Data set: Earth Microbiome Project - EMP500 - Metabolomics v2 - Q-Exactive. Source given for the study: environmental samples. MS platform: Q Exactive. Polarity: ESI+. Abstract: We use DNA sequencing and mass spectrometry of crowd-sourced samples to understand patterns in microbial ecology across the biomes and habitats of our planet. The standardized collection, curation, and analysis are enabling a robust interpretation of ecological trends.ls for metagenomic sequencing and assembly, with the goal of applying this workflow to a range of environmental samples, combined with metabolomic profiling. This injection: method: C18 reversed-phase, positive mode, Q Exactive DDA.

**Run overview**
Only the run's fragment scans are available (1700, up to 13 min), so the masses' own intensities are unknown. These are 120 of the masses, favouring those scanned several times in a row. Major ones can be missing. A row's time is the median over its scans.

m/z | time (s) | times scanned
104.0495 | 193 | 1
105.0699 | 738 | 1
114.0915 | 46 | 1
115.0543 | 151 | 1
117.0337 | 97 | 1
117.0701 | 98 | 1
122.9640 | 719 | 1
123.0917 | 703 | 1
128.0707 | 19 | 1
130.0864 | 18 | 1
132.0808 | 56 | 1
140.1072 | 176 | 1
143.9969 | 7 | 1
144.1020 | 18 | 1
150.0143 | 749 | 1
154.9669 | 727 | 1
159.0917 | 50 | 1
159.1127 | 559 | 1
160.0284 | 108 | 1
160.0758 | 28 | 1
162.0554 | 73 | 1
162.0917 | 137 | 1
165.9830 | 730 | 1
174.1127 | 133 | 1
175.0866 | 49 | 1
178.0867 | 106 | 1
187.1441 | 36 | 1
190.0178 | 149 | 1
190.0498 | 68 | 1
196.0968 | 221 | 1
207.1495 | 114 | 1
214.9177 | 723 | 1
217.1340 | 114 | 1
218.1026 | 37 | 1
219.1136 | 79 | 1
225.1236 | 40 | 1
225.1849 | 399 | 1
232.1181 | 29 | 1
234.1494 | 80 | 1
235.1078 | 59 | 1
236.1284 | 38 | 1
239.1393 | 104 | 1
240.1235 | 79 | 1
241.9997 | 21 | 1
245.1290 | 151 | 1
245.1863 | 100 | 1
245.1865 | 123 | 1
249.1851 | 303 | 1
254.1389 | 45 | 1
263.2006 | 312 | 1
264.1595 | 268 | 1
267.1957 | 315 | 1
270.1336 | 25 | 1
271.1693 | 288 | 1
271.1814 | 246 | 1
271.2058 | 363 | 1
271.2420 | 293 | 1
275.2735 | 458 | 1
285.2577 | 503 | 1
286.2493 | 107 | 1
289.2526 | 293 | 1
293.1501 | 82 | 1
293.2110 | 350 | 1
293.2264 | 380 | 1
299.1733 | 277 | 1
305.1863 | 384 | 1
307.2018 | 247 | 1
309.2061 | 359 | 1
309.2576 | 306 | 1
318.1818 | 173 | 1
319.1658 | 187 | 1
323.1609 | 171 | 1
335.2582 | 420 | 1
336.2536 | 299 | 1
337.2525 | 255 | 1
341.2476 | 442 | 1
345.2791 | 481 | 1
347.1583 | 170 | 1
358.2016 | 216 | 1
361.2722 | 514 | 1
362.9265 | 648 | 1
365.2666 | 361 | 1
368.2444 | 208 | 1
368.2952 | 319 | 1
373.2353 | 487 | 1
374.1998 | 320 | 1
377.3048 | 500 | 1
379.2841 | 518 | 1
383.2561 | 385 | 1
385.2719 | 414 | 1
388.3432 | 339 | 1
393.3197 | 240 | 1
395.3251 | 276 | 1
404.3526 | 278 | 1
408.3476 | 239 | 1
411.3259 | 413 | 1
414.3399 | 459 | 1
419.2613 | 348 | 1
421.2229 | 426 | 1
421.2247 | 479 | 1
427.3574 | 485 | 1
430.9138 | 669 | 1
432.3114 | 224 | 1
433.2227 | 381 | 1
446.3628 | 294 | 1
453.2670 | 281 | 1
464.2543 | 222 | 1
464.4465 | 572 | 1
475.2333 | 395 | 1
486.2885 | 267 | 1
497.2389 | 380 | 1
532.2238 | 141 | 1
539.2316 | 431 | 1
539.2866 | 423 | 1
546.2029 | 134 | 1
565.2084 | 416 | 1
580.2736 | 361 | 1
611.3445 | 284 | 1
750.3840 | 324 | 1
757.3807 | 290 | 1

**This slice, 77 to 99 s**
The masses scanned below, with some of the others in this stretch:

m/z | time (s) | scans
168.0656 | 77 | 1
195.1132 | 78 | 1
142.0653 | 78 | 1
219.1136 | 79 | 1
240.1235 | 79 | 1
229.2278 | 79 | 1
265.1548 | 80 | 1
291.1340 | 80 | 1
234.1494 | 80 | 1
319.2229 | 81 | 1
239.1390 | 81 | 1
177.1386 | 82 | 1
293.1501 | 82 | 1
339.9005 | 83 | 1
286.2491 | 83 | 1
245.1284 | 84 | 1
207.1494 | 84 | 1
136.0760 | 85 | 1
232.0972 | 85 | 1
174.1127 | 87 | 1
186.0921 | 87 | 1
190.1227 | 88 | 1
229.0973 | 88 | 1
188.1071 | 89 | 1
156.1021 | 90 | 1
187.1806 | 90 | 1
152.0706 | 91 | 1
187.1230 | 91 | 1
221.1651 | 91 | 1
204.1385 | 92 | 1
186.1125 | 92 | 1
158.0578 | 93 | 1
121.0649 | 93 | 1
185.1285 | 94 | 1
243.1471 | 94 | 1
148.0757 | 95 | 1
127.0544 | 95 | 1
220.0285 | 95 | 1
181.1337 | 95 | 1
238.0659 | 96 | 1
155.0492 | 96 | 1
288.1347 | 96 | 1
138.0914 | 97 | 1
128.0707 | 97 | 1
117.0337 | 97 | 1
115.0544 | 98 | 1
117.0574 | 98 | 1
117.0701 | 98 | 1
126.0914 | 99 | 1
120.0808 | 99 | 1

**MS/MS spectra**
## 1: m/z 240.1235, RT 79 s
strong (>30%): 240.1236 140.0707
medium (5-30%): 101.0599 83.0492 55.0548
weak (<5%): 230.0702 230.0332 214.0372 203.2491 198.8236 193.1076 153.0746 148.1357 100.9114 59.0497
The ion is C12H18NO4+.
Structure candidates for C12H17NO4 [M+H]+, most likely first: CCc1c(O)c(=O)ccn1CCCCC(=O)O (in silico): 0.17; none of these: 0.83
Annotated peaks: m/z 55.0548 C4H7+; m/z 83.0492 C5H7O+; m/z 101.0599 C5H9O2+; m/z 140.0707 C7H10NO2+; m/z 240.1236 C12H18NO4+ (precursor)

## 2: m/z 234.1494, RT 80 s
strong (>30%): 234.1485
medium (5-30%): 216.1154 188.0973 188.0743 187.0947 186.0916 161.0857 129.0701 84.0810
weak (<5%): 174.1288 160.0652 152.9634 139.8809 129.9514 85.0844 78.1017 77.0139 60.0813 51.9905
Tentative composition C14H20NO2+.

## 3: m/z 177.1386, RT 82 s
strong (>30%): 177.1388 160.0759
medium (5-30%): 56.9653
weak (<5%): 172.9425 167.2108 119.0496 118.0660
Tentative composition C11H17N2+.

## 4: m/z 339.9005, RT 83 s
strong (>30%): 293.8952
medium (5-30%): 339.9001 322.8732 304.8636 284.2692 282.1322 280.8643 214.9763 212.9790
Reads as inorganic or metal-containing ion.

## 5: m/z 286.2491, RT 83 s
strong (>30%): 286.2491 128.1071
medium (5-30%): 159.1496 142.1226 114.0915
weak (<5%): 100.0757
Likely formula C15H31N3O2 ([M+H]+, ion C15H32N3O2+).
Annotated peaks: m/z 114.0915 C6H12NO+; m/z 128.1071 C7H14NO+; m/z 142.1226 C8H16NO+; m/z 159.1496 C8H19N2O+; m/z 286.2491 C15H32N3O2+ (precursor)

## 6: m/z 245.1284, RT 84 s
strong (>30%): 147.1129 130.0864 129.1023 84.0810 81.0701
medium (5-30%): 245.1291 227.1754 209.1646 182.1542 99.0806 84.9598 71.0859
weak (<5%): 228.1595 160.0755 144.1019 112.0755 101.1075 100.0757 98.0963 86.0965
The ion is C14H17N2O2+.
Annotated peaks: m/z 71.0859 C5H11+; m/z 81.0701 C6H9+; m/z 84.0810 C5H10N+; m/z 99.0806 C6H11O+; m/z 129.1023 C6H13N2O+; m/z 130.0864 C6H12NO2+; m/z 245.1291 C14H17N2O2+ (precursor)

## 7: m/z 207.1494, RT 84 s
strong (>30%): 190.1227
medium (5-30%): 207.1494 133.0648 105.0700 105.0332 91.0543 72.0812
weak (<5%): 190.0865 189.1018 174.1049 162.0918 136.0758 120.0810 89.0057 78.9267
Likely formula C12H18N2O ([M+H]+, ion C12H19N2O+). Likely class: Benzene and substituted derivatives.
Structure candidates for C12H18N2O [M+H]+, most likely first: N-(3-aminopropyl)-3-phenylpropanamide, NCCCNC(=O)CCc1ccccc1 (in silico): 0.06; N-(4-aminobutyl)-2-phenylacetamide, NCCCCNC(=O)Cc1ccccc1 (in silico): 0.04; none of these: 0.90
Annotated peaks: m/z 72.0812 C4H10N+; m/z 91.0543 C7H7+; m/z 105.0332 C7H5O+; m/z 105.0700 C8H9+; m/z 133.0648 C9H9O+; m/z 136.0758 C8H10NO+; m/z 190.1227 C12H16NO+; m/z 207.1494 C12H19N2O+ (precursor)

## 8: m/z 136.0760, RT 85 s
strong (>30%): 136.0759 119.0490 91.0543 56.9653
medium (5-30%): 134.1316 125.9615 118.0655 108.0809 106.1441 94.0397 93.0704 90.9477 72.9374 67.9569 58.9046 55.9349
The ion is C8H10NO+.
Annotated peaks: m/z 91.0543 C7H7+; m/z 93.0704 C7H9+; m/z 108.0809 C7H10N+; m/z 118.0655 C8H8N+; m/z 119.0490 C8H7O+; m/z 136.0759 C8H10NO+ (precursor)

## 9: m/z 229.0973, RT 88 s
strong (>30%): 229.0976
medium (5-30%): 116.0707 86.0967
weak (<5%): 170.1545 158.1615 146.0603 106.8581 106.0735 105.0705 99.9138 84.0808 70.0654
Tentative composition C13H13N2O2+.

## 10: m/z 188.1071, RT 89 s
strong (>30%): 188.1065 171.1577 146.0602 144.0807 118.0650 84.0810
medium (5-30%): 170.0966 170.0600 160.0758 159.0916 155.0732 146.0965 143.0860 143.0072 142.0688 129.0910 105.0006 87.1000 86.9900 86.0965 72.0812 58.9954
Likely formula C12H13NO ([M+H]+, ion C12H14NO+).
Annotated peaks: m/z 72.0812 C4H10N+; m/z 84.0810 C5H10N+; m/z 118.0650 C8H8N+; m/z 143.0860 C11H11+; m/z 144.0807 C10H10N+; m/z 146.0602 C9H8NO+; m/z 146.0965 C10H12N+; m/z 160.0758 C10H10NO+; m/z 170.0966 C12H12N+; m/z 188.1065 C12H14NO+ (precursor)

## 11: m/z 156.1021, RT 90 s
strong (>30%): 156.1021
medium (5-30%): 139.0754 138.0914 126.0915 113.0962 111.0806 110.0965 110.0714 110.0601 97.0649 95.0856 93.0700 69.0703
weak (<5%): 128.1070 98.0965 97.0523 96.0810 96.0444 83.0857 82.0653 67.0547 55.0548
The ion is C8H14NO2+.
Annotated peaks: m/z 55.0548 C4H7+; m/z 67.0547 C5H7+; m/z 69.0703 C5H9+; m/z 82.0653 C5H8N+; m/z 83.0857 C6H11+; m/z 93.0700 C7H9+; m/z 95.0856 C7H11+; m/z 96.0444 C5H6NO+; m/z 96.0810 C6H10N+; m/z 97.0649 C6H9O+; m/z 98.0965 C6H12N+; m/z 110.0601 C6H8NO+; m/z 110.0965 C7H12N+; m/z 111.0806 C7H11O+; m/z 113.0962 C7H13O+; m/z 126.0915 C7H12NO+; m/z 128.1070 C7H14NO+; m/z 138.0914 C8H12NO+; m/z 139.0754 C8H11O2+; m/z 156.1021 C8H14NO2+ (precursor)

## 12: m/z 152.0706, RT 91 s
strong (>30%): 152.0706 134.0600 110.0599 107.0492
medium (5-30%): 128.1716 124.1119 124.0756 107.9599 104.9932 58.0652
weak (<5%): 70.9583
The ion is C8H10NO2+.
Annotated peaks: m/z 107.0492 C7H7O+; m/z 110.0599 C6H8NO+; m/z 124.0756 C7H10NO+; m/z 134.0600 C8H8NO+; m/z 152.0706 C8H10NO2+ (precursor)

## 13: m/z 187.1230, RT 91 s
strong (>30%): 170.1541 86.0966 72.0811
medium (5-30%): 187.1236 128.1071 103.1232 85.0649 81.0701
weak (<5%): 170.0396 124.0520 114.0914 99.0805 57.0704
Tentative composition C12H15N2+.

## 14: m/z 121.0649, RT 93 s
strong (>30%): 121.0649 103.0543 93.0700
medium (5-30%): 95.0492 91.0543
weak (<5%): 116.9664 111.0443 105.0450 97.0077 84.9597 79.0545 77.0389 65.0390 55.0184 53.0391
The ion is C8H9O+.
Annotated peaks: m/z 53.0391 C4H5+; m/z 65.0390 C5H5+; m/z 91.0543 C7H7+; m/z 93.0700 C7H9+; m/z 95.0492 C6H7O+; m/z 103.0543 C8H7+; m/z 121.0649 C8H9O+ (precursor)

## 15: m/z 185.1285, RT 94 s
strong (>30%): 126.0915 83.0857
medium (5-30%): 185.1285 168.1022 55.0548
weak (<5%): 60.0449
The ion is C9H17N2O2+.
Annotated peaks: m/z 55.0548 C4H7+; m/z 83.0857 C6H11+; m/z 126.0915 C7H12NO+; m/z 168.1022 C9H14NO2+; m/z 185.1285 C9H17N2O2+ (precursor)

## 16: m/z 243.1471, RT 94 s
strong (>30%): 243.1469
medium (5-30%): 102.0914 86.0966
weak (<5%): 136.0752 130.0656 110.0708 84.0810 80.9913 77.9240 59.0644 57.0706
Tentatively prilocaine, CCCNC(C)C(=O)Nc1ccccc1C (C13H20N2O, [M+Na]+). Likely class: Carboxylic acids and derivatives.
Structure candidates for C13H20N2O [M+Na]+, most likely first: prilocaine, CCCNC(C)C(=O)Nc1ccccc1C: 0.64; none of these: 0.36
Annotated peaks: m/z 57.0706 C4H9+; m/z 84.0810 C5H10N+; m/z 86.0966 C5H12N+; m/z 102.0914 C5H12NO+; m/z 130.0656 C9H8N+; m/z 136.0752 C8H10NO+; m/z 243.1469 C13H20N2NaO+ (precursor)

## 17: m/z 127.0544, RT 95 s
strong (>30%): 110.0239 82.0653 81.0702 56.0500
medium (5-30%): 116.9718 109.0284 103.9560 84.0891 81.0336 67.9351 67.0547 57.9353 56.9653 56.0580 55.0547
Formula: undetermined. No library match.

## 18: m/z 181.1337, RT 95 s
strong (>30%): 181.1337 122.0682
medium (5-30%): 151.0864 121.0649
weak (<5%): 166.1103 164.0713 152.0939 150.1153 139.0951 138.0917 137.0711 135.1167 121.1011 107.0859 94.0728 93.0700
Likely formula C10H16N2O ([M+H]+, ion C10H17N2O+).

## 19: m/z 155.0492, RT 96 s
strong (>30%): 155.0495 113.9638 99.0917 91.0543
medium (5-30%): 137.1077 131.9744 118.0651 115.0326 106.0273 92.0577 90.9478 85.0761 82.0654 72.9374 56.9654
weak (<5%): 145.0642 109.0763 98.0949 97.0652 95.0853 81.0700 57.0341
Tentative composition C11H7O+. Some main peaks are unassigned, so the spectrum may be mixed.

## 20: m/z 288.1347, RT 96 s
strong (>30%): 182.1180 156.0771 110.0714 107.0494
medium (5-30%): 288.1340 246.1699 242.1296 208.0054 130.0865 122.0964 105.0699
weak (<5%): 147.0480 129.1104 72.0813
The ion is C15H18N3O3+. Likely class: Carboxylic acids and derivatives.
Annotated peaks: m/z 72.0813 C4H10N+; m/z 105.0699 C8H9+; m/z 107.0494 C7H7O+; m/z 110.0714 C5H8N3+; m/z 122.0964 C8H12N+; m/z 130.0865 C6H12NO2+; m/z 156.0771 C6H10N3O2+; m/z 242.1296 C14H16N3O+; m/z 288.1340 C15H18N3O3+ (precursor)

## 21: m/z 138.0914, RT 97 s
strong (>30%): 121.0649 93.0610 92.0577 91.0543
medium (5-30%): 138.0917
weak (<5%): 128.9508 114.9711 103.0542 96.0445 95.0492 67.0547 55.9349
The ion is C8H12NO+. This scan alone may not settle the call.
Annotated peaks: m/z 91.0543 C7H7+; m/z 121.0649 C8H9O+; m/z 138.0917 C8H12NO+ (precursor)

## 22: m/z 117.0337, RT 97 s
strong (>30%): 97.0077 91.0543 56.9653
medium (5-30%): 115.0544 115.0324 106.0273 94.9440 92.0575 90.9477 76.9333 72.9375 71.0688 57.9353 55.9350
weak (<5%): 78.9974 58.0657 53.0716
Formula: undetermined. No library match.

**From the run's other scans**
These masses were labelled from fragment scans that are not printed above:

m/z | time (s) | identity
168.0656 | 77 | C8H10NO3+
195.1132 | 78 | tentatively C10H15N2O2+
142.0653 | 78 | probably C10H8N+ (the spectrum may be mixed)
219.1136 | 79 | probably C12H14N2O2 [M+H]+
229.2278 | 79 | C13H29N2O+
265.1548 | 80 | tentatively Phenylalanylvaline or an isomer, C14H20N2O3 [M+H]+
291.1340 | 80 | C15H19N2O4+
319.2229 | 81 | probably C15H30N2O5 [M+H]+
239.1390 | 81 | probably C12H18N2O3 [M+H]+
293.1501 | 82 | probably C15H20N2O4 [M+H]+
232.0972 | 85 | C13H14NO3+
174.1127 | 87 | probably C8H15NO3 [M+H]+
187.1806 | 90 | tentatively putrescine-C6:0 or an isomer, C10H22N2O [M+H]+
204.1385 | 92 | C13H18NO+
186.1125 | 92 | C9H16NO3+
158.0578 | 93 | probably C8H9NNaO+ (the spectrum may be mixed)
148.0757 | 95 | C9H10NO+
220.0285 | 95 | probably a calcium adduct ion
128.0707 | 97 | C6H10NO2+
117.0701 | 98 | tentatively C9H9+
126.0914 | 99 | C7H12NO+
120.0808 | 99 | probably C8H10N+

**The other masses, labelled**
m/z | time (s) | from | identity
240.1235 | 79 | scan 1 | C12H18NO4+
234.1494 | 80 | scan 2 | tentatively C14H20NO2+
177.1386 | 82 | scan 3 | tentatively C11H17N2+
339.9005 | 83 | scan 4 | probably an inorganic or metal-containing ion
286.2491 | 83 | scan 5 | probably C15H31N3O2 [M+H]+
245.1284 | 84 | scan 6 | C14H17N2O2+
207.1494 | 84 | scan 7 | probably C12H18N2O [M+H]+
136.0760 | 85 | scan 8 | C8H10NO+
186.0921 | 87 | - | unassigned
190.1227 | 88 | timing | probably [M+H-NH3]+ of the molecule that gives 207.1494 (C12H18N2O)
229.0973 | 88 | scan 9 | tentatively C13H13N2O2+
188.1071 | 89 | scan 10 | probably C12H13NO [M+H]+
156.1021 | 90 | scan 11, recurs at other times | C8H14NO2+ (perhaps background, or a peak's tail)
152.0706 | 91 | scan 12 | C8H10NO2+
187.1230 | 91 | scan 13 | tentatively C12H15N2+
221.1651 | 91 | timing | probably [M+H]+ of the molecule that gives 243.1471 (tentatively prilocaine)
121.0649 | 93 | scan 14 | C8H9O+
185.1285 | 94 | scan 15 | C9H17N2O2+
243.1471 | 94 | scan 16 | tentatively prilocaine, C13H20N2O [M+Na]+
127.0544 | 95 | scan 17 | unassigned
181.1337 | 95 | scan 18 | probably C10H16N2O [M+H]+
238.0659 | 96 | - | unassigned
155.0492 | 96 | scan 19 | tentatively C11H7O+ (the spectrum may be mixed)
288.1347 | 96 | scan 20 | C15H18N3O3+
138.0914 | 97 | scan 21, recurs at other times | probably C8H12NO+ (perhaps background, or a peak's tail)
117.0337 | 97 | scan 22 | unassigned
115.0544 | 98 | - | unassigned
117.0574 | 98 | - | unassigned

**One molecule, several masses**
- At 84 s, 2 masses probably come from one molecule, C12H18N2O: 207.1494 [M+H]+ and 190.1227 [M+H-NH3]+.
- At 94 s, 2 masses probably come from one molecule, tentatively prilocaine (C13H20N2O): 243.1471 [M+Na]+ and 221.1651 [M+H]+.